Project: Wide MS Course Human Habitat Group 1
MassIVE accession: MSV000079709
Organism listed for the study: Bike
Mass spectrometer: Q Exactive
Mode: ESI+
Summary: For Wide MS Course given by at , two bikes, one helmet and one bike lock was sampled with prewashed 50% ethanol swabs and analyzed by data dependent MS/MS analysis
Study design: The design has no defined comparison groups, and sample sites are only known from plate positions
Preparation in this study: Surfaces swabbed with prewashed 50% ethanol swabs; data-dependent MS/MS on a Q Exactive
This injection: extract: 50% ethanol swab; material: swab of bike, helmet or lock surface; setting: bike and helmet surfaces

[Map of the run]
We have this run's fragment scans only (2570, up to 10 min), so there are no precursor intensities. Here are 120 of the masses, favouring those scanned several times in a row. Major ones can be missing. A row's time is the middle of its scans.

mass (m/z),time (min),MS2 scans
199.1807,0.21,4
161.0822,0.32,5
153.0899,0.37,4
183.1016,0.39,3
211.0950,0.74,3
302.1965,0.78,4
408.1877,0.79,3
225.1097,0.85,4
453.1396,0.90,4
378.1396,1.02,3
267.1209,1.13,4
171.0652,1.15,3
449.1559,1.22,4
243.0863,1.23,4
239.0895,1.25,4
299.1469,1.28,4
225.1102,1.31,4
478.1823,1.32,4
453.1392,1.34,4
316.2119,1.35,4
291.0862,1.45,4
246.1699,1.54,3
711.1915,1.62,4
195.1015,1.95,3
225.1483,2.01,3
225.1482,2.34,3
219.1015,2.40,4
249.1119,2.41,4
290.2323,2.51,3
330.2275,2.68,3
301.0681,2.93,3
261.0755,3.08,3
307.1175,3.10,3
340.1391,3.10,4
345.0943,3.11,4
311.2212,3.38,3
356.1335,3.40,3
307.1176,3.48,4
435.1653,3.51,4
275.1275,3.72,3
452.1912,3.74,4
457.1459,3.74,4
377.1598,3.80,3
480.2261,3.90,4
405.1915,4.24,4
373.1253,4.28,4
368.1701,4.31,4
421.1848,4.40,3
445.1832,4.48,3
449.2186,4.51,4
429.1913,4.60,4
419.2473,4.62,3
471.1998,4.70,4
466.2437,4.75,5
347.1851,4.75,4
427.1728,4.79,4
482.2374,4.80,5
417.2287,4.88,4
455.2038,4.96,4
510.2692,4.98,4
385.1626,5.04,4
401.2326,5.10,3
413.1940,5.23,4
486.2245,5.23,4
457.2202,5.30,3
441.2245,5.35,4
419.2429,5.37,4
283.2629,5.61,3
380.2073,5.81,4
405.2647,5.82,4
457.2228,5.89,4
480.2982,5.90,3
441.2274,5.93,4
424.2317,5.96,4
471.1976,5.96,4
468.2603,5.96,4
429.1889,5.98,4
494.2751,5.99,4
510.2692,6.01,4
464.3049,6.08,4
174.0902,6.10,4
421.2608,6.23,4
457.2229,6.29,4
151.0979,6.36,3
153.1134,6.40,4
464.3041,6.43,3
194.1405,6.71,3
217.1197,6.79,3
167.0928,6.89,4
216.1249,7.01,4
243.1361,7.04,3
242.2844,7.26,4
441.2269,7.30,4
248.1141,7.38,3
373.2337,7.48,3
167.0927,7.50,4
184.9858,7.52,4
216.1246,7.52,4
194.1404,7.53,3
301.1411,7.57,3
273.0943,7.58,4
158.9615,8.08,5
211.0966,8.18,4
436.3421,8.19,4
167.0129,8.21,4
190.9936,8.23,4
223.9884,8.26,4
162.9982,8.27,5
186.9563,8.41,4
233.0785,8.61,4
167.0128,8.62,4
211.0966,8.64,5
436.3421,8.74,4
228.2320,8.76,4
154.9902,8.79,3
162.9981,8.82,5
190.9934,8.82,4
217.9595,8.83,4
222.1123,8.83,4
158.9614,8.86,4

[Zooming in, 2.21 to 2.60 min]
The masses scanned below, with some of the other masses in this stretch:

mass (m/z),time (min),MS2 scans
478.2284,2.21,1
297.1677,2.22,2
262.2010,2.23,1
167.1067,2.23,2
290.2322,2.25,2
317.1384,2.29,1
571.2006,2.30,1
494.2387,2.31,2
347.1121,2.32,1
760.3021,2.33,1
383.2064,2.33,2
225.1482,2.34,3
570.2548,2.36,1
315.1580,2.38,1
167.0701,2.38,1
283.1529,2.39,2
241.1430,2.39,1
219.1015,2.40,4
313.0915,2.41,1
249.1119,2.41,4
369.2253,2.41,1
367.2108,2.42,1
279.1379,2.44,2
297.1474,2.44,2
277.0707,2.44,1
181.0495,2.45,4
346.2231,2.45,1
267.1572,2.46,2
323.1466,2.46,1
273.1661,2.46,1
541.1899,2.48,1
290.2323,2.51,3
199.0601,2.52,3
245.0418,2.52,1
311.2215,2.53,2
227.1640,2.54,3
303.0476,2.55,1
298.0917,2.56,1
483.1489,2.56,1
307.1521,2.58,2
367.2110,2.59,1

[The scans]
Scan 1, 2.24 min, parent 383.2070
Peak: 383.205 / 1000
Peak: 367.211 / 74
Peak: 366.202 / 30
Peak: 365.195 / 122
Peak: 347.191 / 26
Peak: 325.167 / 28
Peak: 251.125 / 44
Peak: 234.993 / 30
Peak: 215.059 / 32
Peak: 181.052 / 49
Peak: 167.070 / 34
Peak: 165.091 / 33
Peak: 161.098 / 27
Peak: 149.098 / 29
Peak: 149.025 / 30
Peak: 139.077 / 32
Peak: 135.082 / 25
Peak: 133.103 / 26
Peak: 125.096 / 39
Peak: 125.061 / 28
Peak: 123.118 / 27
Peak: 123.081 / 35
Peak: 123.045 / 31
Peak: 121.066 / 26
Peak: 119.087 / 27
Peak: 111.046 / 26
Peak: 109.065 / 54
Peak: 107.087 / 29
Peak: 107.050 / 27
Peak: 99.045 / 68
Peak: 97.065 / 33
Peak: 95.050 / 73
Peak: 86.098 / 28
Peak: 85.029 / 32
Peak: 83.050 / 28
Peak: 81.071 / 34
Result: Small ions: 109.065 C7H9O+, 99.045 C5H7O2+, 97.065 C6H9O+, 95.050 C6H7O+, 85.029 C4H5O2+, 81.071 C6H9+. No confident formula. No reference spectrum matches.

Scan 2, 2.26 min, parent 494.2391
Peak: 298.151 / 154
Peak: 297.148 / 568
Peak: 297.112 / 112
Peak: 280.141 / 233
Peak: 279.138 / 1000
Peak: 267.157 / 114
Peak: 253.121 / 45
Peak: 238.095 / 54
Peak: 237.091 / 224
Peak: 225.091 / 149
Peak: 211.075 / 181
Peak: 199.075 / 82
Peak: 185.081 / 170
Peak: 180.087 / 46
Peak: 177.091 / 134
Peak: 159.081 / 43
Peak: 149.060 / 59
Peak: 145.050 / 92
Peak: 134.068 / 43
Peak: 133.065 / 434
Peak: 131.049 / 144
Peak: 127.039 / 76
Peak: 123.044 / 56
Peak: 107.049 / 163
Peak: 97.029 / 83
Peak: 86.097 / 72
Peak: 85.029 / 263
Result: Likely formula C25H32O9 ([M+NH4]+, ion C25H36NO9+).
Peak formulas, by exact mass: m/z 85.029 C4H5O2+; m/z 97.029 C5H5O2+; m/z 107.049 C7H7O+; m/z 123.044 C7H7O2+; m/z 127.039 C6H7O3+; m/z 131.049 C9H7O+; m/z 133.065 C9H9O+; m/z 145.050 C6H9O4+; m/z 149.060 C9H9O2+; m/z 159.081 C11H11O+; m/z 177.091 C11H13O2+; m/z 180.087 C6H14NO5+; m/z 185.081 C9H13O4+; m/z 199.075 C13H11O2+; m/z 211.075 C14H11O2+; m/z 225.091 C15H13O2+; m/z 237.091 C16H13O2+; m/z 253.121 C17H17O2+; m/z 297.148 C19H21O3+

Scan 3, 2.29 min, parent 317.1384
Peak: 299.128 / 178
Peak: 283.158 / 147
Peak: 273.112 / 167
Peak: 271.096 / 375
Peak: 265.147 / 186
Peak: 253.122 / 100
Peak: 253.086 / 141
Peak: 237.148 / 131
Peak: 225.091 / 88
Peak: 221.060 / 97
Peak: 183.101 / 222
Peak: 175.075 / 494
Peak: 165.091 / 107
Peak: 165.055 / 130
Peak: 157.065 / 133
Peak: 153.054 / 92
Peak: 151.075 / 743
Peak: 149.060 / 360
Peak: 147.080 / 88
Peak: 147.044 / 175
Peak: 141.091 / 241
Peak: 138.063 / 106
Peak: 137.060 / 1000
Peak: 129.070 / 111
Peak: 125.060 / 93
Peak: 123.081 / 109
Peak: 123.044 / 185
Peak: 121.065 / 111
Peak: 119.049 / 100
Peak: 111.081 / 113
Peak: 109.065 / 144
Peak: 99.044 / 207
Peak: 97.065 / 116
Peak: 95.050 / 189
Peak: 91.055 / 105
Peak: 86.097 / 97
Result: Best ion formula, uncertain: C18H21O5+.
Peak formulas, by exact mass: m/z 91.055 C7H7+; m/z 95.050 C6H7O+; m/z 97.065 C6H9O+; m/z 99.044 C5H7O2+; m/z 109.065 C7H9O+; m/z 111.081 C7H11O+; m/z 119.049 C8H7O+; m/z 121.065 C8H9O+; m/z 123.044 C7H7O2+; m/z 125.060 C7H9O2+; m/z 129.070 C10H9+; m/z 137.060 C8H9O2+; m/z 141.091 C8H13O2+; m/z 147.044 C9H7O2+; m/z 147.080 C10H11O+; m/z 149.060 C9H9O2+; m/z 151.075 C9H11O2+; m/z 153.054 C8H9O3+; m/z 157.065 C11H9O+; m/z 165.055 C9H9O3+; m/z 165.091 C10H13O2+; m/z 175.075 C11H11O2+; m/z 183.101 C10H15O3+; m/z 221.060 C15H9O2+; m/z 225.091 C15H13O2+ loss of C3H8O3; m/z 253.086 C16H13O3+; m/z 253.122 C17H17O2+ loss of CH2O2 + H2O; m/z 271.096 C16H15O4+ loss of C2H6O; m/z 273.112 C16H17O4+ loss of C2H4O; m/z 299.128 C18H19O4+ loss of H2O

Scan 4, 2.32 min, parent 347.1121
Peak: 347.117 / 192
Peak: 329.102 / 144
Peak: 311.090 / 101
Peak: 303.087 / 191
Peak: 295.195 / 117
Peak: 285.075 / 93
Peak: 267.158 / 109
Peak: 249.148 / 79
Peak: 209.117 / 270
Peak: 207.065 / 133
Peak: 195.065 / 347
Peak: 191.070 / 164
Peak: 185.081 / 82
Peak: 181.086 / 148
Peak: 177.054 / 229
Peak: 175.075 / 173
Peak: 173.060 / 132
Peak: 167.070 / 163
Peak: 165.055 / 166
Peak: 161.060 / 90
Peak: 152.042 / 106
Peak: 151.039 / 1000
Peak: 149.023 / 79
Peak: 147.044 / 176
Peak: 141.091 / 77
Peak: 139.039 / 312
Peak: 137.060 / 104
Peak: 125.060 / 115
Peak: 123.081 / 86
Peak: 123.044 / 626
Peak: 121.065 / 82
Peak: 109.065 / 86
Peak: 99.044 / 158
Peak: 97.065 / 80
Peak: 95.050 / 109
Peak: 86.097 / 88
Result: Likely formula C18H18O7 ([M+H]+, ion C18H19O7+).
Peak formulas, by exact mass: m/z 95.050 C6H7O+; m/z 97.065 C6H9O+; m/z 99.044 C5H7O2+; m/z 109.065 C7H9O+; m/z 121.065 C8H9O+; m/z 123.044 C7H7O2+; m/z 125.060 C7H9O2+; m/z 137.060 C8H9O2+; m/z 139.039 C7H7O3+; m/z 141.091 C8H13O2+; m/z 147.044 C9H7O2+; m/z 151.039 C8H7O3+; m/z 161.060 C10H9O2+; m/z 165.055 C9H9O3+; m/z 167.070 C9H11O3+; m/z 173.060 C11H9O2+; m/z 175.075 C11H11O2+; m/z 177.054 C10H9O3+; m/z 181.086 C10H13O3+; m/z 185.081 C9H13O4+; m/z 191.070 C11H11O3+; m/z 195.065 C10H11O4+; m/z 207.065 C11H11O4+; m/z 285.075 C16H13O5+ loss of C2H6O2; m/z 303.087 C16H15O6+ loss of C2H4O; m/z 311.090 C18H15O5+ loss of 2 H2O; m/z 329.102 C18H17O6+ loss of H2O

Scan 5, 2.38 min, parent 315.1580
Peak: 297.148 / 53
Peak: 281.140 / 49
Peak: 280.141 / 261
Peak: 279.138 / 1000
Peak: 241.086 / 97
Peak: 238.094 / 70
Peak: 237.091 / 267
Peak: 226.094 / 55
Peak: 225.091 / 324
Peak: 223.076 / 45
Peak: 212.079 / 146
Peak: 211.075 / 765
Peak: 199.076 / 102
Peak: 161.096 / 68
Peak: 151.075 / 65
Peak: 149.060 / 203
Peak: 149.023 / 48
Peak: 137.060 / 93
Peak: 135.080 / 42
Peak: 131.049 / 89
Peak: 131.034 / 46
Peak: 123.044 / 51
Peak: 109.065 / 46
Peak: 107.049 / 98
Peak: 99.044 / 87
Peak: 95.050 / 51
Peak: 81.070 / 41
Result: [M+H]+ of C19H22O4; a weak lead is Oc1ccc2cc1Oc1ccc(cc1)CCC(O)CC(O)CC2 or something close to it.
Ranked candidates for C19H22O4 [M+H]+: Oc1ccc2cc1Oc1ccc(cc1)CCC(O)CC(O)CC2 29%; Oc1ccc2cc1Oc1ccc(cc1)CCCCC(O)C(O)C2 (in silico) 4%; Oc1ccc2cc1Oc1ccc(cc1)C(O)CCCC(O)CC2 4%; Oc1ccc2cc1Oc1ccc(cc1)C(O)CC(O)CCCC2 3%; something else 60%
Peak formulas, by exact mass: m/z 81.070 C6H9+; m/z 95.050 C6H7O+; m/z 99.044 C5H7O2+; m/z 107.049 C7H7O+; m/z 109.065 C7H9O+; m/z 123.044 C7H7O2+; m/z 131.034 C5H7O4+; m/z 131.049 C9H7O+; m/z 135.080 C9H11O+; m/z 137.060 C8H9O2+; m/z 149.060 C9H9O2+; m/z 151.075 C9H11O2+; m/z 161.096 C11H13O+; m/z 199.076 C13H11O2+; m/z 211.075 C14H11O2+; m/z 225.091 C15H13O2+ loss of C4H10O2; m/z 237.091 C16H13O2+; m/z 241.086 C15H13O3+ loss of C4H10O; m/z 279.138 C19H19O2+ loss of 2 H2O; m/z 297.148 C19H21O3+ loss of H2O

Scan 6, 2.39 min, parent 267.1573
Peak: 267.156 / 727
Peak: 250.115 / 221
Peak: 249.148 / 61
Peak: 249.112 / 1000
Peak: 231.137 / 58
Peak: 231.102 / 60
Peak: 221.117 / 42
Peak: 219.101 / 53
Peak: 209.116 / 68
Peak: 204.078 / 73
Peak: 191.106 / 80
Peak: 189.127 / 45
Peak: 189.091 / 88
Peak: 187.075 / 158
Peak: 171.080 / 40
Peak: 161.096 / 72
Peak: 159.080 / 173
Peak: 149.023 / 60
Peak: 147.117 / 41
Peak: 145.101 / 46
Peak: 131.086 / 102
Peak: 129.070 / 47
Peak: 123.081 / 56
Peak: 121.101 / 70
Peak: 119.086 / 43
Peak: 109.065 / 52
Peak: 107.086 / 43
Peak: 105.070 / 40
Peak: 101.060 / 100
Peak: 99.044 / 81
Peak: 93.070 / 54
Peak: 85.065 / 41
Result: Small ions: 131.086 C10H11+, 121.101 C9H13+, 101.060 C5H9O2+, 99.044 C5H7O2+. No confident formula. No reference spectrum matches.

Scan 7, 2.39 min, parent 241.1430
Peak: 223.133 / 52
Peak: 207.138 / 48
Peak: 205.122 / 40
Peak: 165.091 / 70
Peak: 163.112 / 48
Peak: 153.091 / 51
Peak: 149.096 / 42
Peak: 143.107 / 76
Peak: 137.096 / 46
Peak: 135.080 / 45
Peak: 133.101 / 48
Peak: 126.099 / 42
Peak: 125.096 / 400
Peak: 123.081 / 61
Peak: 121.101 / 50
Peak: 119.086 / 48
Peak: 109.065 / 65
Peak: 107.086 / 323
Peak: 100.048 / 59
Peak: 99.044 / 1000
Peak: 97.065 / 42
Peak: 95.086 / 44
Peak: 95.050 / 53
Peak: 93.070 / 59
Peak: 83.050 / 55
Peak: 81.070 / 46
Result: Likely formula C13H20O4 ([M+H]+, ion C13H21O4+).
Ranked candidates for C13H20O4 [M+H]+: 6,6-dimethylundecane-2,5,7,10-tetrone, CC(=O)CCC(=O)C(C)(C)C(=O)CCC(C)=O (in silico) 13%; tridecane-2,5,9,12-tetrone, CC(=O)CCC(=O)CCCC(=O)CCC(C)=O 8%; CC12CCC3(OO1)C(C)(C)CCC(=O)C3(C)O2 3%; something else 76%
Peak formulas, by exact mass: m/z 81.070 C6H9+; m/z 83.050 C5H7O+; m/z 93.070 C7H9+; m/z 95.050 C6H7O+; m/z 95.086 C7H11+; m/z 97.065 C6H9O+; m/z 99.044 C5H7O2+; m/z 107.086 C8H11+; m/z 109.065 C7H9O+; m/z 119.086 C9H11+; m/z 121.101 C9H13+; m/z 133.101 C10H13+; m/z 135.080 C9H11O+; m/z 137.096 C9H13O+; m/z 143.107 C8H15O2+ loss of C5H6O2; m/z 149.096 C10H13O+ loss of C3H8O3; m/z 153.091 C9H13O2+ loss of C4H8O2; m/z 163.112 C11H15O+ loss of C2H6O3; m/z 165.091 C10H13O2+ loss of C3H8O2; m/z 205.122 C13H17O2+ loss of 2 H2O; m/z 223.133 C13H19O3+ loss of H2O

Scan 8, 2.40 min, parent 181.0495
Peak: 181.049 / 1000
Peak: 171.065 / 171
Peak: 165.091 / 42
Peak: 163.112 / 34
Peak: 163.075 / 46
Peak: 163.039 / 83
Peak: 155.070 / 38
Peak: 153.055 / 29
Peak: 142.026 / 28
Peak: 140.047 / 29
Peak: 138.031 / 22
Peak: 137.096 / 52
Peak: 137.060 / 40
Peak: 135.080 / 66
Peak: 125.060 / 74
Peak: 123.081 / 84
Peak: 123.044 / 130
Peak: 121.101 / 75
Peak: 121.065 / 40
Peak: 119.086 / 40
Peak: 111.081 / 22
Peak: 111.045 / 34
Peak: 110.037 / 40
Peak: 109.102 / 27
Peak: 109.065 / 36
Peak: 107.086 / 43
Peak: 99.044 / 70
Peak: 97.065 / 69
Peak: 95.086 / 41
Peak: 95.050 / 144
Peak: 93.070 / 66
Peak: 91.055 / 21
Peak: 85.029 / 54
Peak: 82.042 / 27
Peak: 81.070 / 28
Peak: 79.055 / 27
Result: Ion formula C9H9O4+; adduct and structure open.
Peak formulas, by exact mass: m/z 79.055 C6H7+; m/z 81.070 C6H9+ loss of C3O4; m/z 85.029 C4H5O2+ loss of C5H4O2; m/z 91.055 C7H7+ loss of C2H2O4; m/z 93.070 C7H9+ loss of C2O4; m/z 95.050 C6H7O+ loss of C3H2O3; m/z 97.065 C6H9O+ loss of C3O3; m/z 99.044 C5H7O2+ loss of C4H2O2; m/z 109.065 C7H9O+ loss of C2O3; m/z 110.037 C6H6O2+•; m/z 111.045 C6H7O2+ loss of C3H2O2; m/z 123.044 C7H7O2+ loss of C2H2O2; m/z 125.060 C7H9O2+ loss of C2O2; m/z 137.060 C8H9O2+ loss of CO2; m/z 138.031 C7H6O3+•; m/z 140.047 C7H8O3+•; m/z 142.026 C6H6O4+•; m/z 153.055 C8H9O3+ loss of CO; m/z 163.039 C9H7O3+ loss of H2O; m/z 181.049 C9H9O4+ (precursor)

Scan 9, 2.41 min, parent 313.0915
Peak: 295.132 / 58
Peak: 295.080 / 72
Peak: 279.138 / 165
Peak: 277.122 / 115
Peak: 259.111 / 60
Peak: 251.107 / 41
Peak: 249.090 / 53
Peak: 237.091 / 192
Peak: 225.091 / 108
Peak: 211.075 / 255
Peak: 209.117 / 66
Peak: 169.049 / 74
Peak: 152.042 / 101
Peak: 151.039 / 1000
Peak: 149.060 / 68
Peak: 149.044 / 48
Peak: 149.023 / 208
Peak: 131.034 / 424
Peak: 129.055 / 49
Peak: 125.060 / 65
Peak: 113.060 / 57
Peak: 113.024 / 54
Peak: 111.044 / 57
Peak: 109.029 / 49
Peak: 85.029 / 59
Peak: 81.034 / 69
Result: Best ion formula, uncertain: C14H17O8+.
Peak formulas, by exact mass: m/z 81.034 C5H5O+; m/z 85.029 C4H5O2+; m/z 109.029 C6H5O2+; m/z 111.044 C6H7O2+; m/z 113.024 C5H5O3+; m/z 113.060 C6H9O2+; m/z 125.060 C7H9O2+; m/z 129.055 C6H9O3+; m/z 131.034 C5H7O4+; m/z 149.044 C5H9O5+; m/z 149.060 C9H9O2+; m/z 151.039 C8H7O3+; m/z 169.049 C8H9O4+; m/z 295.080 C14H15O7+ loss of H2O

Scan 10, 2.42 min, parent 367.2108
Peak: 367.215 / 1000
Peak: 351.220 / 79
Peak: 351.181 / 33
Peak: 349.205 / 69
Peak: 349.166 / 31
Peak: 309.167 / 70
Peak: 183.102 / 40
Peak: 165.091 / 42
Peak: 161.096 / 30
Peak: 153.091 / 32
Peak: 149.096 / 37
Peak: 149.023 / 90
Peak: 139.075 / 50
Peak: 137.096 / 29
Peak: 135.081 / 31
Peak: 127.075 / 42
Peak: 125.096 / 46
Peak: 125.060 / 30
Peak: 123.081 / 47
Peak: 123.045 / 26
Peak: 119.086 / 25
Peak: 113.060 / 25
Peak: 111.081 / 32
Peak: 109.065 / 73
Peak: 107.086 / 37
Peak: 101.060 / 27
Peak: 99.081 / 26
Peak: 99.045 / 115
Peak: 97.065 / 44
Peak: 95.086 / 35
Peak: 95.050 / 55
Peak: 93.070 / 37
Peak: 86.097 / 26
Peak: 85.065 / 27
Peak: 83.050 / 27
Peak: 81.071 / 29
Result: Small ions: 149.096 C10H13O+, 137.096 C9H13O+, 135.081 C9H11O+, 127.075 C7H11O2+, 125.060 C7H9O2+, 119.086 C9H11+, 113.060 C6H9O2+, 111.081 C7H11O+, 109.065 C7H9O+, 107.086 C8H11+, 101.060 C5H9O2+, 99.081 C6H11O+, 99.045 C5H7O2+, 97.065 C6H9O+, 95.086 C7H11+, 95.050 C6H7O+, 93.070 C7H9+, 86.097 C5H12N+, 85.065 C5H9O+, 83.050 C5H7O+, 81.071 C6H9+. No confident formula. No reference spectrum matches.

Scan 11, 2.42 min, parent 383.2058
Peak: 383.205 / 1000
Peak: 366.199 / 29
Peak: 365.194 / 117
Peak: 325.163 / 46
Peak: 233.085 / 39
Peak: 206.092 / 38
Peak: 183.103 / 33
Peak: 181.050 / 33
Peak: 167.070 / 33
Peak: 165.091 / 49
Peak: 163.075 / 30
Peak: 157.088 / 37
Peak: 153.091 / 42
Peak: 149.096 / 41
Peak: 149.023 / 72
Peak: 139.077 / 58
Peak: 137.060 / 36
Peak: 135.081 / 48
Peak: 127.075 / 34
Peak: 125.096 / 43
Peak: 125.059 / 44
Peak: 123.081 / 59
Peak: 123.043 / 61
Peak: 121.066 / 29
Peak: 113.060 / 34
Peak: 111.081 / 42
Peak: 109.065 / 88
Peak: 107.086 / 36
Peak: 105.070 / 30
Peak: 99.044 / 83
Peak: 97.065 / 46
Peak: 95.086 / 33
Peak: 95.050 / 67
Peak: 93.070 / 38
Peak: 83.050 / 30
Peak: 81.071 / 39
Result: Best ion formula, uncertain: C20H31O7+.
Peak formulas, by exact mass: m/z 81.071 C6H9+; m/z 83.050 C5H7O+; m/z 93.070 C7H9+; m/z 95.050 C6H7O+; m/z 95.086 C7H11+; m/z 97.065 C6H9O+; m/z 99.044 C5H7O2+; m/z 105.070 C8H9+; m/z 107.086 C8H11+; m/z 109.065 C7H9O+; m/z 111.081 C7H11O+; m/z 113.060 C6H9O2+; m/z 123.043 C7H7O2+; m/z 125.059 C7H9O2+; m/z 127.075 C7H11O2+; m/z 135.081 C9H11O+; m/z 137.060 C8H9O2+; m/z 149.096 C10H13O+; m/z 153.091 C9H13O2+; m/z 163.075 C10H11O2+; m/z 165.091 C10H13O2+; m/z 167.070 C9H11O3+; m/z 181.050 C9H9O4+; m/z 325.163 C17H25O6+ loss of C3H6O; m/z 365.194 C20H29O6+ loss of H2O; m/z 383.205 C20H31O7+ (precursor)

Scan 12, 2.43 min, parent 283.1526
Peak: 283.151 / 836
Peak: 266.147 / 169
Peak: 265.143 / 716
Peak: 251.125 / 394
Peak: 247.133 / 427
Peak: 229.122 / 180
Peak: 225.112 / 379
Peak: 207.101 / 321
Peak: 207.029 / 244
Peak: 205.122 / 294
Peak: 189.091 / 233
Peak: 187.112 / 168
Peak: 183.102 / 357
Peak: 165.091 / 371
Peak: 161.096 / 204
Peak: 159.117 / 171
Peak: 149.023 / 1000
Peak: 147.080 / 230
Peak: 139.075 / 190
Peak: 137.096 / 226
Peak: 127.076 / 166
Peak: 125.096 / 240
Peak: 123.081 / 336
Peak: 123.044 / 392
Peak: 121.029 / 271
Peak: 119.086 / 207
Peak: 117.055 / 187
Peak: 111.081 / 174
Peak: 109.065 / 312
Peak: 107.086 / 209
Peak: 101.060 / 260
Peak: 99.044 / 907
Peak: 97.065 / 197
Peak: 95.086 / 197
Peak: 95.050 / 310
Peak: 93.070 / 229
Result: Losses from the precursor: H2O to 265.143, 2 H2O to 247.133, 3 H2O to 229.122. Formula candidates: C15H23O5+ 0.87. If C15H23O5+: assigned product ions: 265.143 C15H21O4+, 247.133 C15H19O3+, 229.122 C15H17O2+, 225.112 C12H17O4+, 207.101 C12H15O3+, 205.122 C13H17O2+, 189.091 C12H13O2+, 187.112 C13H15O+, 183.102 C10H15O3+, 165.091 C10H13O2+, 161.096 C11H13O+, 159.117 C12H15+, 147.080 C10H11O+, 139.075 C8H11O2+, 137.096 C9H13O+, 127.076 C7H11O2+, 123.044 C7H7O2+, 121.029 C7H5O2+, 119.086 C9H11+, 117.055 C5H9O3+, 111.081 C7H11O+, 109.065 C7H9O+, 107.086 C8H11+, 101.060 C5H9O2+, 99.044 C5H7O2+, 97.065 C6H9O+, 95.086 C7H11+, 95.050 C6H7O+, 93.070 C7H9+. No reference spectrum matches.

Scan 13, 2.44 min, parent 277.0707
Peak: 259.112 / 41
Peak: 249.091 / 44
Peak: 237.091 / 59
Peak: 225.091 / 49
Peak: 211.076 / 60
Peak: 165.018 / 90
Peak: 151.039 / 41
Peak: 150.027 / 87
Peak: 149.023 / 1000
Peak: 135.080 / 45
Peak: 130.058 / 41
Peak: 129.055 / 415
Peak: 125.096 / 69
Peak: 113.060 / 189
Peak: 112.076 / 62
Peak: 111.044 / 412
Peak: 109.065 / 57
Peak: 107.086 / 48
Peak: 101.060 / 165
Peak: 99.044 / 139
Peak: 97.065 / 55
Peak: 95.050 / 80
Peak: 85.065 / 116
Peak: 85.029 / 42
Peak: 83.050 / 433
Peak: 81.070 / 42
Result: Best ion formula, uncertain: C14H13O6+.
Peak formulas, by exact mass: m/z 81.070 C6H9+; m/z 83.050 C5H7O+; m/z 85.029 C4H5O2+; m/z 95.050 C6H7O+; m/z 97.065 C6H9O+; m/z 99.044 C5H7O2+; m/z 109.065 C7H9O+; m/z 111.044 C6H7O2+; m/z 113.060 C6H9O2+; m/z 129.055 C6H9O3+; m/z 151.039 C8H7O3+; m/z 165.018 C8H5O4+

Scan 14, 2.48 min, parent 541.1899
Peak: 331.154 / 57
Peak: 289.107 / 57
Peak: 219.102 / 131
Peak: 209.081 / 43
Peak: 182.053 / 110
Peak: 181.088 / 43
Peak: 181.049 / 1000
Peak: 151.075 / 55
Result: Formula candidates: C20H33N2O15+ 0.08. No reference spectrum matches.

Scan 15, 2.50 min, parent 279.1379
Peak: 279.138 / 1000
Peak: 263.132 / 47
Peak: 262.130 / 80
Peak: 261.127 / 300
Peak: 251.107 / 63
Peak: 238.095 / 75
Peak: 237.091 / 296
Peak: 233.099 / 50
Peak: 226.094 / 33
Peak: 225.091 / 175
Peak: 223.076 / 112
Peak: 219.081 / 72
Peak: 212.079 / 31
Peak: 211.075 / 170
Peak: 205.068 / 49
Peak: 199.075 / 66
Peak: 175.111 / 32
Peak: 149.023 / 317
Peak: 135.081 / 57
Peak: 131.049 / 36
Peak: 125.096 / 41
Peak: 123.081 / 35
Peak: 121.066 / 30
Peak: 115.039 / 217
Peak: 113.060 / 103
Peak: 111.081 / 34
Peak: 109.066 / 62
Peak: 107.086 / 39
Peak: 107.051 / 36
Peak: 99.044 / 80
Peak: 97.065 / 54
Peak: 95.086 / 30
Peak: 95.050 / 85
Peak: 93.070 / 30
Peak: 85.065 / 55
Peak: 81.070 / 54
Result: Appears at about the same time as scan 5, and the two masses fit one molecule, C19H22O4, as [M+H]+ there and [M+H-2H2O]+ here. That would make the ion C19H19O2+.
Ranked candidates for C19H18O2 [M+H]+: Oc1ccc2cc1-c1cc(ccc1O)CCC=CC=CC2 10%; Oc1ccc2cc1Oc1ccc(cc1)CCC=CC=CC2 8%; something else 82%
Peak formulas, by exact mass: m/z 81.070 C6H9+; m/z 85.065 C5H9O+; m/z 93.070 C7H9+; m/z 95.050 C6H7O+; m/z 95.086 C7H11+; m/z 97.065 C6H9O+; m/z 99.044 C5H7O2+; m/z 107.086 C8H11+; m/z 111.081 C7H11O+; m/z 113.060 C6H9O2+; m/z 131.049 C9H7O+; m/z 135.081 C9H11O+; m/z 175.111 C12H15O+; m/z 199.075 C13H11O2+ loss of C6H8; m/z 211.075 C14H11O2+ loss of C5H8; m/z 219.081 C16H11O+ loss of C3H8O; m/z 223.076 C15H11O2+ loss of C4H8; m/z 225.091 C15H13O2+ loss of C4H6; m/z 237.091 C16H13O2+ loss of C3H6; m/z 251.107 C17H15O2+ loss of C2H4; m/z 261.127 C19H17O+ loss of H2O; m/z 279.138 C19H19O2+ (precursor)

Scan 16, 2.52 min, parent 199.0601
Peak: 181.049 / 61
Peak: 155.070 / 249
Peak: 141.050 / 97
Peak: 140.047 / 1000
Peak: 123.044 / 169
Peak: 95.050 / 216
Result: Putatively Syringic acid (C9H10O5, [M+H]+): COc1cc(C(=O)O)cc(OC)c1O. Compound class: Benzenoids / Benzene and substituted derivatives.
Peak formulas, by exact mass: m/z 95.050 C6H7O+; m/z 123.044 C7H7O2+ loss of C2H4O3; m/z 140.047 C7H8O3+•; m/z 155.070 C8H11O3+ loss of CO2; m/z 181.049 C9H9O4+ loss of H2O

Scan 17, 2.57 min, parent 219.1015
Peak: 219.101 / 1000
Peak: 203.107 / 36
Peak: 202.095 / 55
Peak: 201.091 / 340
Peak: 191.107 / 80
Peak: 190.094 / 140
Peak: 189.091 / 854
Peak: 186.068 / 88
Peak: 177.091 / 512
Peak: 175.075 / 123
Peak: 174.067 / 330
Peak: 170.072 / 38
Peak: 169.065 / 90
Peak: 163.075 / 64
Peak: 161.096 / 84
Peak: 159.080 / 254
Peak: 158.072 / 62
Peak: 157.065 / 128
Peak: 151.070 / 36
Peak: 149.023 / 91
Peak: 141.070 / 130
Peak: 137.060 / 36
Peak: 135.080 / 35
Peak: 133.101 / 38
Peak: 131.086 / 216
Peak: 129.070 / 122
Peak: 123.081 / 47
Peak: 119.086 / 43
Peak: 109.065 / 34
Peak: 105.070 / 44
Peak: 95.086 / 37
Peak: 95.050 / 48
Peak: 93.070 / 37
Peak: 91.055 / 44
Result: Ion formula C13H15O3+; adduct and structure open. May be an in-source fragment.
Peak formulas, by exact mass: m/z 91.055 C7H7+; m/z 93.070 C7H9+; m/z 95.050 C6H7O+; m/z 95.086 C7H11+; m/z 105.070 C8H9+; m/z 109.065 C7H9O+; m/z 119.086 C9H11+; m/z 129.070 C10H9+ loss of C3H6O3; m/z 131.086 C10H11+ loss of C3H4O3; m/z 133.101 C10H13+ loss of C3H2O3; m/z 135.080 C9H11O+ loss of C4H4O2; m/z 137.060 C8H9O2+ loss of C5H6O; m/z 141.070 C11H9+ loss of C2H6O3; m/z 157.065 C11H9O+ loss of C2H6O2; m/z 159.080 C11H11O+ loss of C2H4O2; m/z 161.096 C11H13O+ loss of C2H2O2; m/z 163.075 C10H11O2+ loss of C3H4O; m/z 169.065 C12H9O+; m/z 174.067 C11H10O2+•; m/z 175.075 C11H11O2+ loss of C2H4O; m/z 177.091 C11H13O2+ loss of C2H2O; m/z 186.068 C12H10O2+•; m/z 189.091 C12H13O2+ loss of CH2O; m/z 191.107 C12H15O2+ loss of CO; m/z 201.091 C13H13O2+ loss of H2O; m/z 219.101 C13H15O3+ (precursor)

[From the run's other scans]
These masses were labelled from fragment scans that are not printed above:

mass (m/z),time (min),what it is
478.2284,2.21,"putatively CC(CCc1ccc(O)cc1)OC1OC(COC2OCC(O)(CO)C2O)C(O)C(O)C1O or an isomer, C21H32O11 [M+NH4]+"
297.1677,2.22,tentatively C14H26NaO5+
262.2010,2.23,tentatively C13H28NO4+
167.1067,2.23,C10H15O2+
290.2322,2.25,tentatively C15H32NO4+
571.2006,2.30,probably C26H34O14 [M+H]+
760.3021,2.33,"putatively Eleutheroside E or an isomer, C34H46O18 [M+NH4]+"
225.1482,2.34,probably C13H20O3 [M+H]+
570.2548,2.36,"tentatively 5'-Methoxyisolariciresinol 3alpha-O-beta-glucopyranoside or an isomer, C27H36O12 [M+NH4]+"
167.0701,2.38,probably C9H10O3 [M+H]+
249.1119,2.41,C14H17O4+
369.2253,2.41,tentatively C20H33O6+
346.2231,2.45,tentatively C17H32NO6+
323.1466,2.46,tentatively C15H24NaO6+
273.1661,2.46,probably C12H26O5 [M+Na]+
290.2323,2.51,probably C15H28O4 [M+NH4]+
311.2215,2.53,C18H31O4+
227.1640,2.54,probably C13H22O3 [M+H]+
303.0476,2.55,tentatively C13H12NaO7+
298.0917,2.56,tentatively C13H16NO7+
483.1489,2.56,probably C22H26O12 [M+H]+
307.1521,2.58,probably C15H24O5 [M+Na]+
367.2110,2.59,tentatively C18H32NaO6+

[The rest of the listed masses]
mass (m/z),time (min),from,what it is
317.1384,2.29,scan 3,tentatively C18H21O5+
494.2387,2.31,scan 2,probably C25H32O9 [M+NH4]+
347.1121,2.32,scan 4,probably C18H18O7 [M+H]+
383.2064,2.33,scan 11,tentatively C20H31O7+
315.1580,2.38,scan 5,"tentatively Oc1ccc2cc1Oc1ccc(cc1)CCC(O)CC(O)CC2 or an isomer, C19H22O4 [M+H]+"
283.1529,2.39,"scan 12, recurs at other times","not assigned (perhaps background, or a peak's tail)"
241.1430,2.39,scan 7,probably C13H20O4 [M+H]+
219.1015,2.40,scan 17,C13H15O3+
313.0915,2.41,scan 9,tentatively C14H17O8+
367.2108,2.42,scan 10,not assigned
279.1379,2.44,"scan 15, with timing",probably [M+H-2H2O]+ of the molecule that gives 315.1580 (tentatively Oc1ccc2cc1Oc1ccc(cc1)CCC(O)CC(O)CC2 or an isomer)
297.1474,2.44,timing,probably [M+H-H2O]+ of the molecule that gives 315.1580 (tentatively Oc1ccc2cc1Oc1ccc(cc1)CCC(O)CC(O)CC2 or an isomer)
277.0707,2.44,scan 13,tentatively C14H13O6+
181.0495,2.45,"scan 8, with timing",probably [M+H-H2O]+ of the molecule that gives 199.0601 (putatively Syringic acid)
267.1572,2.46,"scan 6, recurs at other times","not assigned (perhaps background, or a peak's tail)"
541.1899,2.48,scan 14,not assigned
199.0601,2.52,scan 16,"putatively Syringic acid, C9H10O5 [M+H]+"
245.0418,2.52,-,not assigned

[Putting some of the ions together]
- At 2.38 min, 3 masses probably come from one molecule, tentatively Oc1ccc2cc1Oc1ccc(cc1)CCC(O)CC(O)CC2 or an isomer (C19H22O4): 315.1580 [M+H]+, 297.1474 [M+H-H2O]+ and 279.1379 [M+H-2H2O]+.
- At 2.52 min, 2 masses probably come from one molecule, putatively Syringic acid (C9H10O5): 199.0601 [M+H]+ and 181.0495 [M+H-H2O]+.